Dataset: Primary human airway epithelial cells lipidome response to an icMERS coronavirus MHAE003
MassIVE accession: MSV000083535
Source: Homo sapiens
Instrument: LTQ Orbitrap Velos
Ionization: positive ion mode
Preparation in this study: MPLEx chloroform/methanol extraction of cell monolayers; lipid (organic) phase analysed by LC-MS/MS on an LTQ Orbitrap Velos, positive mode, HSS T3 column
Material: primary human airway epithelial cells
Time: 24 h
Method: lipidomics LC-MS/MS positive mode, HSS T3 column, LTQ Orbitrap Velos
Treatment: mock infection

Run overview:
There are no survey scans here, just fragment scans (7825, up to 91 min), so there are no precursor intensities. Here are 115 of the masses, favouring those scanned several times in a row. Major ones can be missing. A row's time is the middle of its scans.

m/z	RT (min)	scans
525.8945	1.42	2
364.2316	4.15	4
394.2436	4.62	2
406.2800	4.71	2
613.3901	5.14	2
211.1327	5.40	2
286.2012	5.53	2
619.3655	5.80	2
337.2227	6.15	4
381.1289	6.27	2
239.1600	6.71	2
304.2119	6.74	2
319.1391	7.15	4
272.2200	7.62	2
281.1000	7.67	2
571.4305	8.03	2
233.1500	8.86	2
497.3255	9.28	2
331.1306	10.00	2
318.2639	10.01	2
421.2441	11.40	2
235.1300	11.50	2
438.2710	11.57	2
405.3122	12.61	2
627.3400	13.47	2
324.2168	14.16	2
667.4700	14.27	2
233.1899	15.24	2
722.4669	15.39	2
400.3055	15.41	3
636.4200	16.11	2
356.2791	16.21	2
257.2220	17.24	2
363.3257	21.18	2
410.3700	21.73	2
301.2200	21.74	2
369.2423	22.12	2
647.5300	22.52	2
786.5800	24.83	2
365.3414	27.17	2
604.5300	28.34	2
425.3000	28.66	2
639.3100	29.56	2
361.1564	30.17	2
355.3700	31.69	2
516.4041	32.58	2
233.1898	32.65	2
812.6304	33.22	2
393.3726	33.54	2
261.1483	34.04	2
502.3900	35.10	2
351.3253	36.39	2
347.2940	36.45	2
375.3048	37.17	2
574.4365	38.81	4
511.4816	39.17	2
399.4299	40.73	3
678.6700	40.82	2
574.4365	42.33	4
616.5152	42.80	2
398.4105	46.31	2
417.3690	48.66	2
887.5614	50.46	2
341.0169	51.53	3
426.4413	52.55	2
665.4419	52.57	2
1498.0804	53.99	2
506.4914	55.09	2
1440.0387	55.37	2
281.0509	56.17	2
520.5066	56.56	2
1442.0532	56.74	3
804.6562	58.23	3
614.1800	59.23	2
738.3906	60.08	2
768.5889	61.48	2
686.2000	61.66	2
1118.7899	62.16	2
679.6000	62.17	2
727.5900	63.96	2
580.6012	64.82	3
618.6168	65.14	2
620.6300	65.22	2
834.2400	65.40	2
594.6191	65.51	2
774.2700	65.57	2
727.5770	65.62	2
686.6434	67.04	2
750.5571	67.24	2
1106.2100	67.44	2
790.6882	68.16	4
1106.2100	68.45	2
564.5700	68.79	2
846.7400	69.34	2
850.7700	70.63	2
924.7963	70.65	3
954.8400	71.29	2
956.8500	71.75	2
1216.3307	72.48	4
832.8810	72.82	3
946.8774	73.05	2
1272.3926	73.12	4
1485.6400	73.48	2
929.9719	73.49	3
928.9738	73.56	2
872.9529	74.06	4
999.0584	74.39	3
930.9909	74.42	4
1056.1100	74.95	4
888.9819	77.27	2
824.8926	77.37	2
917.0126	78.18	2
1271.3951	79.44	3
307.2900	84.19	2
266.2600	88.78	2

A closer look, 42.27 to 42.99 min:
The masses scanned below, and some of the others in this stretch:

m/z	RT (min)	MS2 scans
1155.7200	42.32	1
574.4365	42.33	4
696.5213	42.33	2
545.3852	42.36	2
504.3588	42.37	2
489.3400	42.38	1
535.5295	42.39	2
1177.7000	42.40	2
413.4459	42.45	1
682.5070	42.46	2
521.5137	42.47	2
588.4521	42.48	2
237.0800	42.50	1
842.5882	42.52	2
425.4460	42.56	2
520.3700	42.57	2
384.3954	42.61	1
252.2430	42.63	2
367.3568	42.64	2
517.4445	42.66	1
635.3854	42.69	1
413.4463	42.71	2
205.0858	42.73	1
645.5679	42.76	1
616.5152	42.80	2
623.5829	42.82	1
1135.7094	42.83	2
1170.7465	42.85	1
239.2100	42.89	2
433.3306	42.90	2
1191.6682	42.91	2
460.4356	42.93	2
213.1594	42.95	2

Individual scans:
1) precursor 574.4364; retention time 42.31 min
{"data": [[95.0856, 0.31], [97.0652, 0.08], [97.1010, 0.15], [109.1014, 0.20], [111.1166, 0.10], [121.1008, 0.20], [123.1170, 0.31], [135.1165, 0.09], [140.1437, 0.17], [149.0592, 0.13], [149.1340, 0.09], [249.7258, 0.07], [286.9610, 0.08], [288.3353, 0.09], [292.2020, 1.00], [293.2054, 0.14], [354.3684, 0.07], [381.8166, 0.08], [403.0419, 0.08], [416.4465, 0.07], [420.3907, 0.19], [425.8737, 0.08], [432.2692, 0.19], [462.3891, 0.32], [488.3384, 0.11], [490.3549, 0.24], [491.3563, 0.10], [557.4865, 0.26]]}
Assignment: By mass alone: 140.1437 C9H18N+, 135.1165 C10H15+, 123.1170 C9H15+, 121.1008 C9H13+, 111.1166 C8H15+, 109.1014 C8H13+, 97.1010 C7H13+, 97.0652 C6H9O+, 95.0856 C7H11+.

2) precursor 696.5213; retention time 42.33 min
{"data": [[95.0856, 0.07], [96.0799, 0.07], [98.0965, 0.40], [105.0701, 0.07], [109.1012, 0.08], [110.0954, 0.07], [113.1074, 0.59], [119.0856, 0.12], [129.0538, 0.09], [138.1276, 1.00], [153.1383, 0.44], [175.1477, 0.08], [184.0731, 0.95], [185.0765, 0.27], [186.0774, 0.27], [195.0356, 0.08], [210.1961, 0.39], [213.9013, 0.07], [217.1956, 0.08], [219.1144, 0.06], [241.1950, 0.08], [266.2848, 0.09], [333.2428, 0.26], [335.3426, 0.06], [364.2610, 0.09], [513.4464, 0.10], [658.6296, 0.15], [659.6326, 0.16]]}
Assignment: By mass alone: 153.1383 C9H17N2+, 138.1276 C9H16N+, 119.0856 C9H11+, 113.1074 C6H13N2+, 109.1012 C8H13+, 105.0701 C8H9+, 98.0965 C6H12N+, 95.0856 C7H11+.

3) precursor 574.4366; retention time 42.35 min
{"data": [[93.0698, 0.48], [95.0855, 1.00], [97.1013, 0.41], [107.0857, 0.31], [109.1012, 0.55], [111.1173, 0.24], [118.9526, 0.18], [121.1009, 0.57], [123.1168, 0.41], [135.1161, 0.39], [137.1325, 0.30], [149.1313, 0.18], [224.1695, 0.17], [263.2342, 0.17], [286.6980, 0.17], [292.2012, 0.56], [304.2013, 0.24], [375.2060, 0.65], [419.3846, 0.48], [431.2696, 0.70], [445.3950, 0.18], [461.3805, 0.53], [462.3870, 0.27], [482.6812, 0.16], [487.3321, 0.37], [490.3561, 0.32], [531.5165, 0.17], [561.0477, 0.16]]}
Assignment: Losses from the precursor: C5H7NO3 to 445.3950. By mass alone: 137.1325 C10H17+, 135.1161 C10H15+, 123.1168 C9H15+, 121.1009 C9H13+, 111.1173 C8H15+, 109.1012 C8H13+, 107.0857 C8H11+, 97.1013 C7H13+, 95.0855 C7H11+, 93.0698 C7H9+.

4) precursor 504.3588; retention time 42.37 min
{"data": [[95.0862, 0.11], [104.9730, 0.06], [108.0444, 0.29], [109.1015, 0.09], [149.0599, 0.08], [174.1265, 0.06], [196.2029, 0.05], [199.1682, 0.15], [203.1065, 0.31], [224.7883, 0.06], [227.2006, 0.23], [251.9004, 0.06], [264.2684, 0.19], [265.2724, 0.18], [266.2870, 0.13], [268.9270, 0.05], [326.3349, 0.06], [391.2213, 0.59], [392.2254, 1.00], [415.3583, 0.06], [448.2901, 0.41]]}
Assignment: By mass alone: 109.1015 C8H13+, 95.0862 C7H11+.

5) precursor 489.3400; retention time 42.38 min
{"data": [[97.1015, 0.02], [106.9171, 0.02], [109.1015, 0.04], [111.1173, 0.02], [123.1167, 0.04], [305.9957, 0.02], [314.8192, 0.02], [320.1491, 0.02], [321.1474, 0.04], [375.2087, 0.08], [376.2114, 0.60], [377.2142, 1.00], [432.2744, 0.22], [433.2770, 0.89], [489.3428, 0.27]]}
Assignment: Formula candidates: C26H49O8+ 0.52. If right, neutral C26H48O8, [M+H]+. Assuming C26H49O8+: assigned ions: 433.2770 C22H41O8+, 377.2142 C18H33O8+. Losses from the precursor: C4H8 to 433.2770.

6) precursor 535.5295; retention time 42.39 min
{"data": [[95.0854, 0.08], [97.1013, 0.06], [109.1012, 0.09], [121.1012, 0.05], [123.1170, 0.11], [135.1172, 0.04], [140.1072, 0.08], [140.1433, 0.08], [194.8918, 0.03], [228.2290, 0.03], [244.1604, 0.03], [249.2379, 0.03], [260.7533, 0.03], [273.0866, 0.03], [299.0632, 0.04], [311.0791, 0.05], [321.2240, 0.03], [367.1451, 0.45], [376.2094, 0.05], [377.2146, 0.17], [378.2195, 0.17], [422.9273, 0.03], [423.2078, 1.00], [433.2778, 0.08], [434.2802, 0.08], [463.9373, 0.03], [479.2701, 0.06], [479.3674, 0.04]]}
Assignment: By mass alone: 140.1433 C9H18N+, 123.1170 C9H15+, 121.1012 C9H13+, 109.1012 C8H13+, 97.1013 C7H13+, 95.0854 C7H11+.

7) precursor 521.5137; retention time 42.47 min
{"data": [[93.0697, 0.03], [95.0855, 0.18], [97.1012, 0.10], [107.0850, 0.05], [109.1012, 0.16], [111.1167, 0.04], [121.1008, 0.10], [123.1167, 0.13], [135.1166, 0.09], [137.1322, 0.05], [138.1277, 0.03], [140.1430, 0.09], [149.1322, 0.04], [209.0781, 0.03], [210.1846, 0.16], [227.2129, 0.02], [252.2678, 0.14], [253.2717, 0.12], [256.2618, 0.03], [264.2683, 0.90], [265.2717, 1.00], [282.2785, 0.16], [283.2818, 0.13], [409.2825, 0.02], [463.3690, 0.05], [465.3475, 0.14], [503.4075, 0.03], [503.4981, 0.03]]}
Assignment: By mass alone: 140.1430 C9H18N+, 135.1166 C10H15+, 123.1167 C9H15+, 121.1008 C9H13+, 109.1012 C8H13+, 97.1012 C7H13+, 95.0855 C7H11+.

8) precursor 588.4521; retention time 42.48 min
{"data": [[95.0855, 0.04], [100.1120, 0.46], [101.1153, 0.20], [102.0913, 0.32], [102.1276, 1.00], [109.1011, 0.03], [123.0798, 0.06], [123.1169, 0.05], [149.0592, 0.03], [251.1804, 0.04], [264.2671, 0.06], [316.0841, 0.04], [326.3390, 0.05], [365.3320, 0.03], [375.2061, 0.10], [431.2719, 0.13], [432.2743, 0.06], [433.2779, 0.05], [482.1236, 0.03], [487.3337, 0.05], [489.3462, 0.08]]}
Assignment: By mass alone: 123.1169 C9H15+, 102.1276 C6H16N+, 100.1120 C6H14N+.

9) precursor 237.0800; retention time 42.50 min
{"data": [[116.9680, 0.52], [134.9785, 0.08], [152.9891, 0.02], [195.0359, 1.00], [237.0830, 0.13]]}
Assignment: Reads as inorganic or metal-containing ion.

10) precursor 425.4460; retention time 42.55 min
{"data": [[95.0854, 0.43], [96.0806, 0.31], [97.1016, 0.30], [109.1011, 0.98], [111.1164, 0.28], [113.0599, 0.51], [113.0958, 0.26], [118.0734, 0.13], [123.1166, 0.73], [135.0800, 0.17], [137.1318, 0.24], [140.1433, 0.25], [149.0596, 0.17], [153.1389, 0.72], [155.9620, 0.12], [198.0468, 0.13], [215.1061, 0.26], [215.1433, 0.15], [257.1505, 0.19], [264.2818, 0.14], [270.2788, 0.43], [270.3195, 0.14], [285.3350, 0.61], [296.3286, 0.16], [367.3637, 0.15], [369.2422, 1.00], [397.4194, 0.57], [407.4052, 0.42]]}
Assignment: By mass alone: 153.1389 C9H17N2+, 140.1433 C9H18N+, 137.1318 C10H17+, 123.1166 C9H15+, 111.1164 C8H15+, 109.1011 C8H13+, 97.1016 C7H13+, 96.0806 C6H10N+, 95.0854 C7H11+.

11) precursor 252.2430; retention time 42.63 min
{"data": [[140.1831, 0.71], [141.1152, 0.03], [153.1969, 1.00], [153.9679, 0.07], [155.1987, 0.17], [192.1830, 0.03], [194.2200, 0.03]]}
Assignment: Ion formula C15H30N3+; adduct and structure open. A better scan would help confirm this. Some main peaks are unassigned, so the spectrum may be mixed.

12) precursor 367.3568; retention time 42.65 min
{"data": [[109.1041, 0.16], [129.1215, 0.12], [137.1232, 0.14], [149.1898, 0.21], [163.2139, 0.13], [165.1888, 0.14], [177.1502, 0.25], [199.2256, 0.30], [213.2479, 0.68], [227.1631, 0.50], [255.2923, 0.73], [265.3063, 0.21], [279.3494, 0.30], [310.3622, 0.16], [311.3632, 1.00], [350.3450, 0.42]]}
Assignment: Ion formula probably C24H47O2+. A better scan would help confirm this. Some main peaks are unassigned, so the spectrum may be mixed.

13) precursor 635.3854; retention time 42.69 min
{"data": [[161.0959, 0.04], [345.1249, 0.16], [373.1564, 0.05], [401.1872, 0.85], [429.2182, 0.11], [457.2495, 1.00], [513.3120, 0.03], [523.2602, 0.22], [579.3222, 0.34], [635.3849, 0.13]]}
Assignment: Formula candidates: C39H56O5P+ 0.12. Losses from the precursor: C4H8 to 579.3222.

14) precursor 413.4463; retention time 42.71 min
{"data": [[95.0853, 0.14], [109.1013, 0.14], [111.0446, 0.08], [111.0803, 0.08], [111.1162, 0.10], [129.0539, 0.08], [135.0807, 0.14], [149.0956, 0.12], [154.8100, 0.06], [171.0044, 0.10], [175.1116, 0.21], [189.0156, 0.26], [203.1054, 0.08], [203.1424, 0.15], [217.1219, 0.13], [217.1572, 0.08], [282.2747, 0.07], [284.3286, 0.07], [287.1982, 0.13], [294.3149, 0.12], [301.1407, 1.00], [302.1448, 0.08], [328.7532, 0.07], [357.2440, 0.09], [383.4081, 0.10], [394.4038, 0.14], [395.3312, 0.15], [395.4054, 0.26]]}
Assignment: By mass alone: 135.0807 C9H11O+, 111.1162 C8H15+, 111.0446 C6H7O2+, 109.1013 C8H13+, 95.0853 C7H11+.

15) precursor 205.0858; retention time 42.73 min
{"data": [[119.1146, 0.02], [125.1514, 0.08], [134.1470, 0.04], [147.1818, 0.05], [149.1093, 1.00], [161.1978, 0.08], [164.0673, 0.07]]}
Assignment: Ion formula probably C12H13O3+. A better scan would help confirm this. Some main peaks are unassigned, so the spectrum may be mixed.

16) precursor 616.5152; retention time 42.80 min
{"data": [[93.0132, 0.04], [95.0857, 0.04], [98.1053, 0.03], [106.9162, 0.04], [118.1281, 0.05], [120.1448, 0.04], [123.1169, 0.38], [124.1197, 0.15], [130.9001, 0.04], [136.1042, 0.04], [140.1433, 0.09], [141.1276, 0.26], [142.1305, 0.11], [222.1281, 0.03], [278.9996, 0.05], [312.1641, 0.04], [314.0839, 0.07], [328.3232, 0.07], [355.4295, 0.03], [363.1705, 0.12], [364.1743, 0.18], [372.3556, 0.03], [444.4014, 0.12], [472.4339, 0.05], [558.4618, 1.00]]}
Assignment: By mass alone: 140.1433 C9H18N+, 123.1169 C9H15+.

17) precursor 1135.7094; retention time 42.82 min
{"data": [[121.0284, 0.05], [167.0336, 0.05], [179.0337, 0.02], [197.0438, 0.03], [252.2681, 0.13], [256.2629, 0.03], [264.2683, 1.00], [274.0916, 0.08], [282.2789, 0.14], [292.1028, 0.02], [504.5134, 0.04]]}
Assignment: [M+H-H2O]+ of C57H104N2O21; a weak lead is GM3 d18:1/16:0, CCCCCCCCCCCCCC=CC(O)C(COC1OC(CO)C(OC2OC(CO)C(O)C(OC3(C(=O)O)CC(O)C(NC(C)=O)C(C(O)C(O)CO)O3)C2O)C(O)C1O)NC(=O)CCCCCCCCCCCCCCC or something close to it.
Structure candidates for C57H104N2O21 [M+H-H2O]+, most likely first:
- GM3 d18:1/16:0, CCCCCCCCCCCCCC=CC(O)C(COC1OC(CO)C(OC2OC(CO)C(O)C(OC3(C(=O)O)CC(O)C(NC(C)=O)C(C(O)C(O)CO)O3)C2O)C(O)C1O)NC(=O)CCCCCCCCCCCCCCC 30%
- not listed 70%
Peaks:
- m/z 121.0284 C7H5O2+
- m/z 167.0336 C8H7O4+
- m/z 252.2681 C17H34N+
- m/z 264.2683 C18H34N+
- m/z 274.0916 C11H16NO7+
- m/z 282.2789 C18H36NO+
- m/z 504.5134 C34H66NO+

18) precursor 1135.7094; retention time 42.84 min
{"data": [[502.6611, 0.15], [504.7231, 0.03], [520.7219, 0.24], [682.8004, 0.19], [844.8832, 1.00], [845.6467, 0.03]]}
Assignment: Ion formula probably C57H103N2O20+. A better scan would help confirm this. Some main peaks are unassigned, so the spectrum may be mixed.

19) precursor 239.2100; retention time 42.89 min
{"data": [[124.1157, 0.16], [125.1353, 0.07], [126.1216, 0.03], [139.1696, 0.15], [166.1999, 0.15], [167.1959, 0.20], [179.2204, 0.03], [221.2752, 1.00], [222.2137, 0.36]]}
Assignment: Ion formula C14H27N2O+; adduct and structure open. A better scan would help confirm this. Some main peaks are unassigned, so the spectrum may be mixed.

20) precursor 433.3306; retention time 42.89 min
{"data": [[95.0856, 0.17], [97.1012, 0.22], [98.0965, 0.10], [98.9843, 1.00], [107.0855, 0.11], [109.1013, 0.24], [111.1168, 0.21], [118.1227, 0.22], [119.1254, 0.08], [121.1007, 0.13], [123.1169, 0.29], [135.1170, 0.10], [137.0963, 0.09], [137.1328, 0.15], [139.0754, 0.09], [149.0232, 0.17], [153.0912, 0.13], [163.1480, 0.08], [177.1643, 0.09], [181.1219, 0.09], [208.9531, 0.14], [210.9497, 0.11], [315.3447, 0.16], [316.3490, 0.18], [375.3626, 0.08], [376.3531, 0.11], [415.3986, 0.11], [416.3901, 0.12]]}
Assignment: Ion formula probably C27H45O4+.

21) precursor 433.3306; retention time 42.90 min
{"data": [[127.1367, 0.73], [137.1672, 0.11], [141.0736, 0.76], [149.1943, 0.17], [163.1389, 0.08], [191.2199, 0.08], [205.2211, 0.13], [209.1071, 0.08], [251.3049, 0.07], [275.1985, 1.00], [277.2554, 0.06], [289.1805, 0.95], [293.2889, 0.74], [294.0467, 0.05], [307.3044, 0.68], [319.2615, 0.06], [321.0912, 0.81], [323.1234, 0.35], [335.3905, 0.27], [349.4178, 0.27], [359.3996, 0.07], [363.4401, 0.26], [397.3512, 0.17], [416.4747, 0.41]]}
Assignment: Ion formula probably C27H45O4+. Some main peaks are unassigned, so the spectrum may be mixed.

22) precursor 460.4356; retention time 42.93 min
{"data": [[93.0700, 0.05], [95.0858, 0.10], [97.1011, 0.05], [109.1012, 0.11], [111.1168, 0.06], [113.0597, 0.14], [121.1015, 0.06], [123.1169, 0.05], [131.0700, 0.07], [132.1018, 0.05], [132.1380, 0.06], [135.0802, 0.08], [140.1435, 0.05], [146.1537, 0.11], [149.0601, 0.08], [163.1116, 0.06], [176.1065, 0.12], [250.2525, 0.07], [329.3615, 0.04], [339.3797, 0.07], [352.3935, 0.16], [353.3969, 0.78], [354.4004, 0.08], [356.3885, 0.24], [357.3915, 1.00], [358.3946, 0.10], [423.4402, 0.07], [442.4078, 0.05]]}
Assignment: By mass alone: 146.1537 C8H20NO+, 140.1435 C9H18N+, 132.1380 C7H18NO+, 123.1169 C9H15+, 121.1015 C9H13+, 111.1168 C8H15+, 109.1012 C8H13+, 95.0858 C7H11+.

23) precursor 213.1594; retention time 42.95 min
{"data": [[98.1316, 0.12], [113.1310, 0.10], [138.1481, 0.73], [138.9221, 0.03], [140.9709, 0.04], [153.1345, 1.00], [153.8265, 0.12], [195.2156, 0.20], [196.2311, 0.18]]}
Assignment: Ion formula C11H21N2O2+; adduct and structure open. A better scan would help confirm this. Some main peaks are unassigned, so the spectrum may be mixed.

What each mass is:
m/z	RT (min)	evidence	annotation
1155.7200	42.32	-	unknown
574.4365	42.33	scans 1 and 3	unknown
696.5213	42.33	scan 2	unknown
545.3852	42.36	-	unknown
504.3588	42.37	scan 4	unknown
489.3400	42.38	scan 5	unknown
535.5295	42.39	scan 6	unknown
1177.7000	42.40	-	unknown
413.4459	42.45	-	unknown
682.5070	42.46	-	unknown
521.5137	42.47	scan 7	unknown
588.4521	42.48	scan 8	unknown
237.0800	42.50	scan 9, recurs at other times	probably an inorganic or metal-containing ion (perhaps background, or a peak's tail)
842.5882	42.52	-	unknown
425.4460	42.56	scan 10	unknown
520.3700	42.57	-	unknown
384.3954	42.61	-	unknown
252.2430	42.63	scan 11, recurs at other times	probably C15H30N3+ (the spectrum may be mixed) (perhaps background, or a peak's tail)
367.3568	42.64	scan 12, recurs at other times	tentatively C24H47O2+ (the spectrum may be mixed) (perhaps background, or a peak's tail)
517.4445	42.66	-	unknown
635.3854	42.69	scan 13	unknown
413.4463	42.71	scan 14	unknown
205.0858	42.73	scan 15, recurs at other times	tentatively C12H13O3+ (the spectrum may be mixed) (perhaps background, or a peak's tail)
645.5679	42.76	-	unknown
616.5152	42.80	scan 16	unknown
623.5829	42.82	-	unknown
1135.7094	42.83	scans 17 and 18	tentatively GM3 d18:1/16:0 or an isomer, C57H104N2O21 [M+H-H2O]+
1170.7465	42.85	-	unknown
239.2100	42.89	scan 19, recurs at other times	probably C14H27N2O+ (the spectrum may be mixed) (perhaps background, or a peak's tail)
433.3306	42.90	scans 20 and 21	tentatively C27H45O4+
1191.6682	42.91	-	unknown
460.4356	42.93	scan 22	unknown
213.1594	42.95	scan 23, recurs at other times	probably C11H21N2O2+ (the spectrum may be mixed) (perhaps background, or a peak's tail)